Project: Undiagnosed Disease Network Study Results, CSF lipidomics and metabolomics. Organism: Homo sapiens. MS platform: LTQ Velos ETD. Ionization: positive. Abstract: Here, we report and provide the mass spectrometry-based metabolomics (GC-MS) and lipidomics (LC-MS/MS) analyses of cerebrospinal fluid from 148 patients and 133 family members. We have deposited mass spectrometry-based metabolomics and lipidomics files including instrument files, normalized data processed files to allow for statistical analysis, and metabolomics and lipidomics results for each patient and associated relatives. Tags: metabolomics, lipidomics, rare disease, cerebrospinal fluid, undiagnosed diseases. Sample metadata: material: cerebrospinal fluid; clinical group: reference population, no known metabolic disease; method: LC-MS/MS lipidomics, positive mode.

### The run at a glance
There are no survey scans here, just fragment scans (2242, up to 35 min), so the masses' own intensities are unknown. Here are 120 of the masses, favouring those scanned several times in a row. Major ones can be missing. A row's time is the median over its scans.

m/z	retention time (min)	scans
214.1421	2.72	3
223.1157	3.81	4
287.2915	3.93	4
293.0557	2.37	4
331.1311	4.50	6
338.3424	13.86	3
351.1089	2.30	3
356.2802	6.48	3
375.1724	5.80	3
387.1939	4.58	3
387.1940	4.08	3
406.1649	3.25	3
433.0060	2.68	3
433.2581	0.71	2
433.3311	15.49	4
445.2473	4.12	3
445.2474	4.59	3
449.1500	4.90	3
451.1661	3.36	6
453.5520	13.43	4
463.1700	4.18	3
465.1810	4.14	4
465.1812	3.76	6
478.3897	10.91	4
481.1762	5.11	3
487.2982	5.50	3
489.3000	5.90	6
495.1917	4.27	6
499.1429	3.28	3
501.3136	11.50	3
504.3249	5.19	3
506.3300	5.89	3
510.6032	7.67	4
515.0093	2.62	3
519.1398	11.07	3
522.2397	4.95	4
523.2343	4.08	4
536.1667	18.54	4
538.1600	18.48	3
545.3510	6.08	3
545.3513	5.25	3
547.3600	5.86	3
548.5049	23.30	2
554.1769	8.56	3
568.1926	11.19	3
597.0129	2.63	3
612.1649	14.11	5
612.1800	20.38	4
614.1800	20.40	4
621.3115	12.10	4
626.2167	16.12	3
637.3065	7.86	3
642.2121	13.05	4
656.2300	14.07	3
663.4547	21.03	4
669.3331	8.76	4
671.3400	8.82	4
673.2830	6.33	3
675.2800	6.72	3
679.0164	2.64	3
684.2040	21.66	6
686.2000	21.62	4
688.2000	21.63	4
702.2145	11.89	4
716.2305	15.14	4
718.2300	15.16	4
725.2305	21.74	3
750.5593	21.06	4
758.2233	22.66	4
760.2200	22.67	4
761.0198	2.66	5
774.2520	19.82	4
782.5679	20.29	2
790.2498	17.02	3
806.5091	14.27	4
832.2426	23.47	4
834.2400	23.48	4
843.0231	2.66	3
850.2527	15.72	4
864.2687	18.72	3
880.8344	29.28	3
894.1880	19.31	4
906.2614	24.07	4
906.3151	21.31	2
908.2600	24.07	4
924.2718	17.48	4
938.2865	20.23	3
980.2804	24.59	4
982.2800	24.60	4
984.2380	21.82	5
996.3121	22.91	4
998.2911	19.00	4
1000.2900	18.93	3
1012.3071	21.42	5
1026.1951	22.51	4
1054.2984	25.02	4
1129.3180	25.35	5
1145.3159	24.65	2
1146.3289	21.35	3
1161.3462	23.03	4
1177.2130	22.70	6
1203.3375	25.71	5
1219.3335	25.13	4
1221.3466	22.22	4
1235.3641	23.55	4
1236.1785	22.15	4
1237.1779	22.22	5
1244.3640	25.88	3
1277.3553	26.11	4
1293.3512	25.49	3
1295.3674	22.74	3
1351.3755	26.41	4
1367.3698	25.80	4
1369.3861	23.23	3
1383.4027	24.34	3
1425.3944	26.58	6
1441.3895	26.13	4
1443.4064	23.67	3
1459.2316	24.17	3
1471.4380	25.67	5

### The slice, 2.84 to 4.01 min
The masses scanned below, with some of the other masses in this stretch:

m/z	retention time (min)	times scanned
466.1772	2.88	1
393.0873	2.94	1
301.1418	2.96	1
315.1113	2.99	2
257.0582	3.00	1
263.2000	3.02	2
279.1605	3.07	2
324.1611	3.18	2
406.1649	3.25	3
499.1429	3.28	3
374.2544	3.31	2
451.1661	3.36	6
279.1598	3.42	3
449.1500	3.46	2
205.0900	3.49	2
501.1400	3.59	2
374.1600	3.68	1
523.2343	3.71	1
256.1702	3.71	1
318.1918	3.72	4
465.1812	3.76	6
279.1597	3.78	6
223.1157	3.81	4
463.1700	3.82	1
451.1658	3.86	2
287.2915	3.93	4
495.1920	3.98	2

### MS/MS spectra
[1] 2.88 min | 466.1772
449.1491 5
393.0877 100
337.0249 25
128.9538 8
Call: Formula candidates: C28H24N3O4+ 0.85. The first would be C28H23N3O4 as [M+H]+. Assuming C28H24N3O4+: fragment formulas: 449.1491 C28H21N2O4+, 393.0877 C24H13N2O4+.

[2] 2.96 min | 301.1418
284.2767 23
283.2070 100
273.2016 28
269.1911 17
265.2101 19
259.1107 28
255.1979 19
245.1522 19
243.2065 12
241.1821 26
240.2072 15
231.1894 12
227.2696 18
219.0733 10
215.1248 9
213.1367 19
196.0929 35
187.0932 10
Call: The ion is C16H22NaO4+. Another ion of the same compound would help confirm this.

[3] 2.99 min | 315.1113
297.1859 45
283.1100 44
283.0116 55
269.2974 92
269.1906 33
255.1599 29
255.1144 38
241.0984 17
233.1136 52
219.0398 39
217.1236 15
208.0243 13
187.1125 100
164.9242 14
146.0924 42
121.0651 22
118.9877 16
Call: Fragments with one fitting formula: 146.0924 C5H12N3O2+, 121.0651 C8H9O+.

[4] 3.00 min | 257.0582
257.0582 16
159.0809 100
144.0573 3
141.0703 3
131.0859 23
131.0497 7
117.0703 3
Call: Neutral losses: H3PO4 to 159.0809. Formula candidates: C11H14O5P+ 0.58; C12H14ClO4+ 0.34; C13H14KO3+ 0.08. The first would be C11H13O5P as [M+H]+. Assuming C11H14O5P+: peaks explained: 159.0809 C11H11O+, 131.0859 C10H11+, 131.0497 C9H7O+.

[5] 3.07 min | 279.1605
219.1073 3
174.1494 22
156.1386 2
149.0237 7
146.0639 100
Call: Ion formula probably C16H23O4+. A better scan would help confirm this. Much of the strong signal is not assigned to this ion.

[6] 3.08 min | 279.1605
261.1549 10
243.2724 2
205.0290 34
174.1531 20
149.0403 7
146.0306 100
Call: Ion formula probably C16H23O4+. A better scan would help confirm this. Much of the strong signal is not assigned to this ion.

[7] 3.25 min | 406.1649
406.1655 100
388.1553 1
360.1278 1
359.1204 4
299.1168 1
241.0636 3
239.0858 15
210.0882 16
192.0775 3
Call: Formula candidates: C16H28N3O7S+ 0.70. The first would be C16H27N3O7S as [M+H]+. Assuming C16H28N3O7S+: assigned product ions: 388.1553 C16H26N3O6S+, 299.1168 C11H23O7S+, 241.0636 C10H13N2O3S+, 239.0858 C11H15N2O2S+, 210.0882 C9H12N3O3+, 192.0775 C9H10N3O2+.

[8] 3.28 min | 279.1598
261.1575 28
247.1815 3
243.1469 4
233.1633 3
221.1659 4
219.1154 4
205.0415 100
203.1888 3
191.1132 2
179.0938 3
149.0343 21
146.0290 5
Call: The ion is C16H23O4+. A better scan would help confirm this. Much of the strong signal is not assigned to this ion.

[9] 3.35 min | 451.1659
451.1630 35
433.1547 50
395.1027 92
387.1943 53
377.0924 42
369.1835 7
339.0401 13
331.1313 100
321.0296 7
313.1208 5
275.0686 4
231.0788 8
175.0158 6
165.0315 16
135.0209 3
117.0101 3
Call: Neutral losses: H2O to 433.1547, C4H8 to 395.1027. Formula candidates: C19H33O8P2+ 0.50. The first would be C19H32O8P2 as [M+H]+. Assuming C19H33O8P2+: assigned ions: 433.1547 C19H31O7P2+, 395.1027 C15H25O8P2+, 377.0924 C15H23O7P2+, 369.1835 C19H30O5P+, 339.0401 C11H17O8P2+, 321.0296 C11H15O7P2+, 313.1208 C15H22O5P+, 231.0788 C10H16O4P+, 175.0158 C6H8O4P+, 165.0315 C5H10O4P+.

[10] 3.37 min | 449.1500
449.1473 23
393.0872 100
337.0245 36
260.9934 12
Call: Neutral losses: C4H8 to 393.0872. Formula candidates: C20H25N4O6S+ 0.36; C24H27NaO5P+ 0.14.

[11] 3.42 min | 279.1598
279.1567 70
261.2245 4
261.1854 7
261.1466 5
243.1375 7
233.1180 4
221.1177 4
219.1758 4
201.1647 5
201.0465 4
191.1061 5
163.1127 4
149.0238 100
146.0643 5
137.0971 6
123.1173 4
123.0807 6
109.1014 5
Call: Likely formula C16H22O4 ([M+H]+, ion C16H23O4+). Confidence 1.00.
Structure candidates for C16H22O4 [M+H]+, most likely first: Dibutyl phthalate, CCCCOC(=O)c1ccccc1C(=O)OCCCC, p=0.27; Diisobutyl phthalate, CC(C)COC(=O)c1ccccc1C(=O)OCC(C)C, p=0.08; MEHP, CCCCC(CC)COC(=O)c1ccccc1C(=O)O, p=0.07; Octyl hydrogen phthalate, CCCCCCCCOC(=O)c1ccccc1C(=O)O, p=0.06; something else, p=0.52
Fragment ions: 109.1014 C8H13+; 123.0807 C8H11O+; 137.0971 C9H13O+; 149.0238 C8H5O3+; 163.1127 C11H15O+; 191.1061 C12H15O2+; 201.1647 C15H21+; 243.1375 C16H19O2+; 279.1567 C16H23O4+ precursor

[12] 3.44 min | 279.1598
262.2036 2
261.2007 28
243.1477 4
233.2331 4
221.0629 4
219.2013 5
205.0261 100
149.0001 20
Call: The ion is C16H23O4+. A better scan would help confirm this. Much of the strong signal is not assigned to this ion.

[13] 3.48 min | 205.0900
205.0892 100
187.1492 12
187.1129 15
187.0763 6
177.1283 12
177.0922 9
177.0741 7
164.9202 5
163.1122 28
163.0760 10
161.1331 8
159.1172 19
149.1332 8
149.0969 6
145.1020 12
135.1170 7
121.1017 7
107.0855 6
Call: No annotation.

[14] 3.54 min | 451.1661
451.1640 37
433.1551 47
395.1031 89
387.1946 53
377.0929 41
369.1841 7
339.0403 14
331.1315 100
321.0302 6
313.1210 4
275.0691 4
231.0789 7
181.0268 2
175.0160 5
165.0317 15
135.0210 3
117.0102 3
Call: Neutral losses: H2O to 433.1551, C4H8 to 395.1031. Formula candidates: C19H33O8P2+ 0.31.

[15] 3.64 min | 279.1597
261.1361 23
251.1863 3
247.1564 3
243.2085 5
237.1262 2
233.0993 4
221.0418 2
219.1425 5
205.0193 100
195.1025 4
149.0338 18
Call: The ion is C16H23O4+. A better scan would help confirm this. Much of the strong signal is not assigned to this ion.

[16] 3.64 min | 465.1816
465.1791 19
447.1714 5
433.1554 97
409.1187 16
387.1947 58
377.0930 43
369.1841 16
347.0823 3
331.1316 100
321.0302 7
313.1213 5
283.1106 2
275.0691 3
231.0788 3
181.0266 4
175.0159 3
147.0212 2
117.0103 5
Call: Neutral losses: CH4O to 433.1554, C4H8 to 409.1187. Formula candidates: C20H35O8P2+ 0.46.

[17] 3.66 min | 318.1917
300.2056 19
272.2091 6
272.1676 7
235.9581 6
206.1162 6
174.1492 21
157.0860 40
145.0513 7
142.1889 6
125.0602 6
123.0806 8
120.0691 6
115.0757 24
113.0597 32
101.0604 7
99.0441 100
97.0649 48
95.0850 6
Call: Ion formula probably C15H28NO6+. Confidence 0.68.
Fragment ions: 95.0850 C7H11+; 97.0649 C6H9O+; 99.0441 C5H7O2+; 101.0604 C5H9O2+; 113.0597 C6H9O2+; 115.0757 C6H11O2+; 123.0806 C8H11O+; 125.0602 C7H9O2+; 157.0860 C8H13O3+; 174.1492 C9H20NO2+

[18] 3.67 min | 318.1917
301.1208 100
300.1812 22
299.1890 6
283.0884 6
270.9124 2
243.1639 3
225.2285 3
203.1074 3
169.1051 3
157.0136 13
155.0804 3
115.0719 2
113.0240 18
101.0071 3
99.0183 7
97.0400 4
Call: The ion is C15H28NO6+. A better scan would help confirm this. Much of the strong signal is not assigned to this ion.

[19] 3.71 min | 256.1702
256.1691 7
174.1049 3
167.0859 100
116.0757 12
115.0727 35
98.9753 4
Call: Ion formula probably C17H22NO+. Confidence 0.75.
Fragment ions: 167.0859 C13H11+; 256.1691 C17H22NO+ precursor

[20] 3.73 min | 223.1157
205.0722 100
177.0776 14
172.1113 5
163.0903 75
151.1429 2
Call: The ion is C13H19OS+. A better scan would help confirm this. Much of the strong signal is not assigned to this ion.

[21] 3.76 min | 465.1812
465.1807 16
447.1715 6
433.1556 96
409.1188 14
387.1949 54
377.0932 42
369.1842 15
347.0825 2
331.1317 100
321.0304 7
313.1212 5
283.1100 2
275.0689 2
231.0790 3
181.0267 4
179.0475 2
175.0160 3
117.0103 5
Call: Neutral losses: CH4O to 433.1556, C4H8 to 409.1188. Formula candidates: C20H35O8P2+ 0.58. The first would be C20H34O8P2 as [M+H]+. Assuming C20H35O8P2+: fragments: 447.1715 C20H33O7P2+, 433.1556 C19H31O7P2+, 409.1188 C16H27O8P2+, 377.0932 C15H23O7P2+, 369.1842 C19H30O5P+, 321.0304 C11H15O7P2+, 313.1212 C15H22O5P+, 181.0267 C5H10O5P+.

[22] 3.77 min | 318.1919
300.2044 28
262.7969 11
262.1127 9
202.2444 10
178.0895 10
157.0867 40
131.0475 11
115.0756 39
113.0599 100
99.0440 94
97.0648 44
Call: Likely formula C15H24O6 ([M+NH4]+, ion C15H28NO6+). Confidence 0.86.
Fragment ions: 97.0648 C6H9O+; 99.0440 C5H7O2+; 113.0599 C6H9O2+; 115.0756 C6H11O2+; 157.0867 C8H13O3+

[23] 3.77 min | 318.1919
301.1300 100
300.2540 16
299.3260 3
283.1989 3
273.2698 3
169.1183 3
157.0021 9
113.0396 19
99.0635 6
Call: The ion is C15H28NO6+. A better scan would help confirm this. Much of the strong signal is not assigned to this ion.

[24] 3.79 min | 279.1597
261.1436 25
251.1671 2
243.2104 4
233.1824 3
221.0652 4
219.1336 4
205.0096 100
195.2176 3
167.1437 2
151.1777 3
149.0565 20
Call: Ion formula probably C16H23O4+. Much of the strong signal is not assigned to this ion.

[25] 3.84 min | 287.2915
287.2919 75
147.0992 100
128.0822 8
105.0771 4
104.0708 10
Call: Unknown.

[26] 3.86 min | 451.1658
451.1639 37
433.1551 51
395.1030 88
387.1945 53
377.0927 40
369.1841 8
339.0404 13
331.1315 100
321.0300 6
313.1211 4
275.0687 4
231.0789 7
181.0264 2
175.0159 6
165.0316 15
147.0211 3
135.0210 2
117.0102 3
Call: Neutral losses: H2O to 433.1551, C4H8 to 395.1030. Formula candidates: C19H33O8P2+ 0.51. The first would be C19H32O8P2 as [M+H]+. Assuming C19H33O8P2+: assigned ions: 433.1551 C19H31O7P2+, 395.1030 C15H25O8P2+, 377.0927 C15H23O7P2+, 369.1841 C19H30O5P+, 339.0404 C11H17O8P2+, 321.0300 C11H15O7P2+, 313.1211 C15H22O5P+, 231.0789 C10H16O4P+, 175.0159 C6H8O4P+, 165.0316 C5H10O4P+.

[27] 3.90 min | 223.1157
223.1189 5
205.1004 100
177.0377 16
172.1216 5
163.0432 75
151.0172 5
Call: The ion is C13H19OS+. A better scan would help confirm this. Much of the strong signal is not assigned to this ion.

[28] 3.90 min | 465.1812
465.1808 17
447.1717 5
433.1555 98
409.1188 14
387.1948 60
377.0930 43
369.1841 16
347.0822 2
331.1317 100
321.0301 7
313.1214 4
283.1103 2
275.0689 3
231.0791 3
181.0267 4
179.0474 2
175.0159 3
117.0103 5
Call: Neutral losses: CH4O to 433.1555, C4H8 to 409.1188. Formula candidates: C20H35O8P2+ 0.55. The first would be C20H34O8P2 as [M+H]+. Assuming C20H35O8P2+: assigned ions: 447.1717 C20H33O7P2+, 433.1555 C19H31O7P2+, 409.1188 C16H27O8P2+, 377.0930 C15H23O7P2+, 369.1841 C19H30O5P+, 321.0301 C11H15O7P2+, 313.1214 C15H22O5P+, 181.0267 C5H10O5P+.

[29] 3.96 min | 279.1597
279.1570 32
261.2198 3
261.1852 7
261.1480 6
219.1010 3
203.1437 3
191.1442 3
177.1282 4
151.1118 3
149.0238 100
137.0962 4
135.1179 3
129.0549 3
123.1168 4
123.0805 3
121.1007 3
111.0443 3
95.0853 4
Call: Likely formula C16H22O4 ([M+H]+, ion C16H23O4+). Confidence 0.94.
Fragment ions: 137.0962 C9H13O+; 149.0238 C8H5O3+; 261.1480 C16H21O3+; 279.1570 C16H23O4+ precursor

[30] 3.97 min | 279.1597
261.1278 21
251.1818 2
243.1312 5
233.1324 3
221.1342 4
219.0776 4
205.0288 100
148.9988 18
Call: The ion is C16H23O4+. A better scan would help confirm this. Much of the strong signal is not assigned to this ion.

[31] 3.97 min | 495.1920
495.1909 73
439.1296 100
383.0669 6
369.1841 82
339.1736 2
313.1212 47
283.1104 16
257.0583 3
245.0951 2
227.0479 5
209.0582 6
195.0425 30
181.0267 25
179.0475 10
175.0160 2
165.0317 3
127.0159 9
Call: Neutral losses: C4H8 to 439.1296. Formula candidates: C21H37O9P2+ 0.61. The first would be C21H36O9P2 as [M+H]+. Assuming C21H37O9P2+: assigned product ions: 439.1296 C17H29O9P2+, 383.0669 C13H21O9P2+, 369.1841 C19H30O5P+, 313.1212 C15H22O5P+, 283.1104 C14H20O4P+, 227.0479 C10H12O4P+, 209.0582 C7H14O5P+, 195.0425 C6H12O5P+, 181.0267 C5H10O5P+, 179.0475 C6H12O4P+, 127.0159 C2H8O4P+.

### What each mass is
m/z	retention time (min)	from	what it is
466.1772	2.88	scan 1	unknown
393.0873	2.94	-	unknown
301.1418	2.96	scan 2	probably C16H22NaO4+
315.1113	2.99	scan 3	unknown
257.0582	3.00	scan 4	unknown
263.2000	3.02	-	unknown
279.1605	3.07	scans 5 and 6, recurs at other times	tentatively C16H23O4+ (the spectrum may be mixed) (perhaps background, or a peak's tail)
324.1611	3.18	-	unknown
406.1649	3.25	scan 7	unknown
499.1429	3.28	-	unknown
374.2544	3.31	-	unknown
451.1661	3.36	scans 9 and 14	unknown
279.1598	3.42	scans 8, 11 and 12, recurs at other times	probably C16H22O4 [M+H]+ (perhaps background, or a peak's tail)
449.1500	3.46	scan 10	unknown
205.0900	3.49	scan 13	unknown
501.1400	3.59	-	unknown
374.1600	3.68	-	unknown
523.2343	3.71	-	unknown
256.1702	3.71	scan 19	tentatively C17H22NO+
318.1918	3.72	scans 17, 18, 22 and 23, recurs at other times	probably C15H24O6 [M+NH4]+ (perhaps background, or a peak's tail)
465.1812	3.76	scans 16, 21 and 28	unknown
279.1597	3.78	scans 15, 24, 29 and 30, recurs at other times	probably C16H22O4 [M+H]+ (perhaps background, or a peak's tail)
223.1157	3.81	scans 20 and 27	probably C13H19OS+ (the spectrum may be mixed)
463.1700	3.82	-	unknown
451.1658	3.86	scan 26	unknown
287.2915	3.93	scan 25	unknown
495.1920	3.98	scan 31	unknown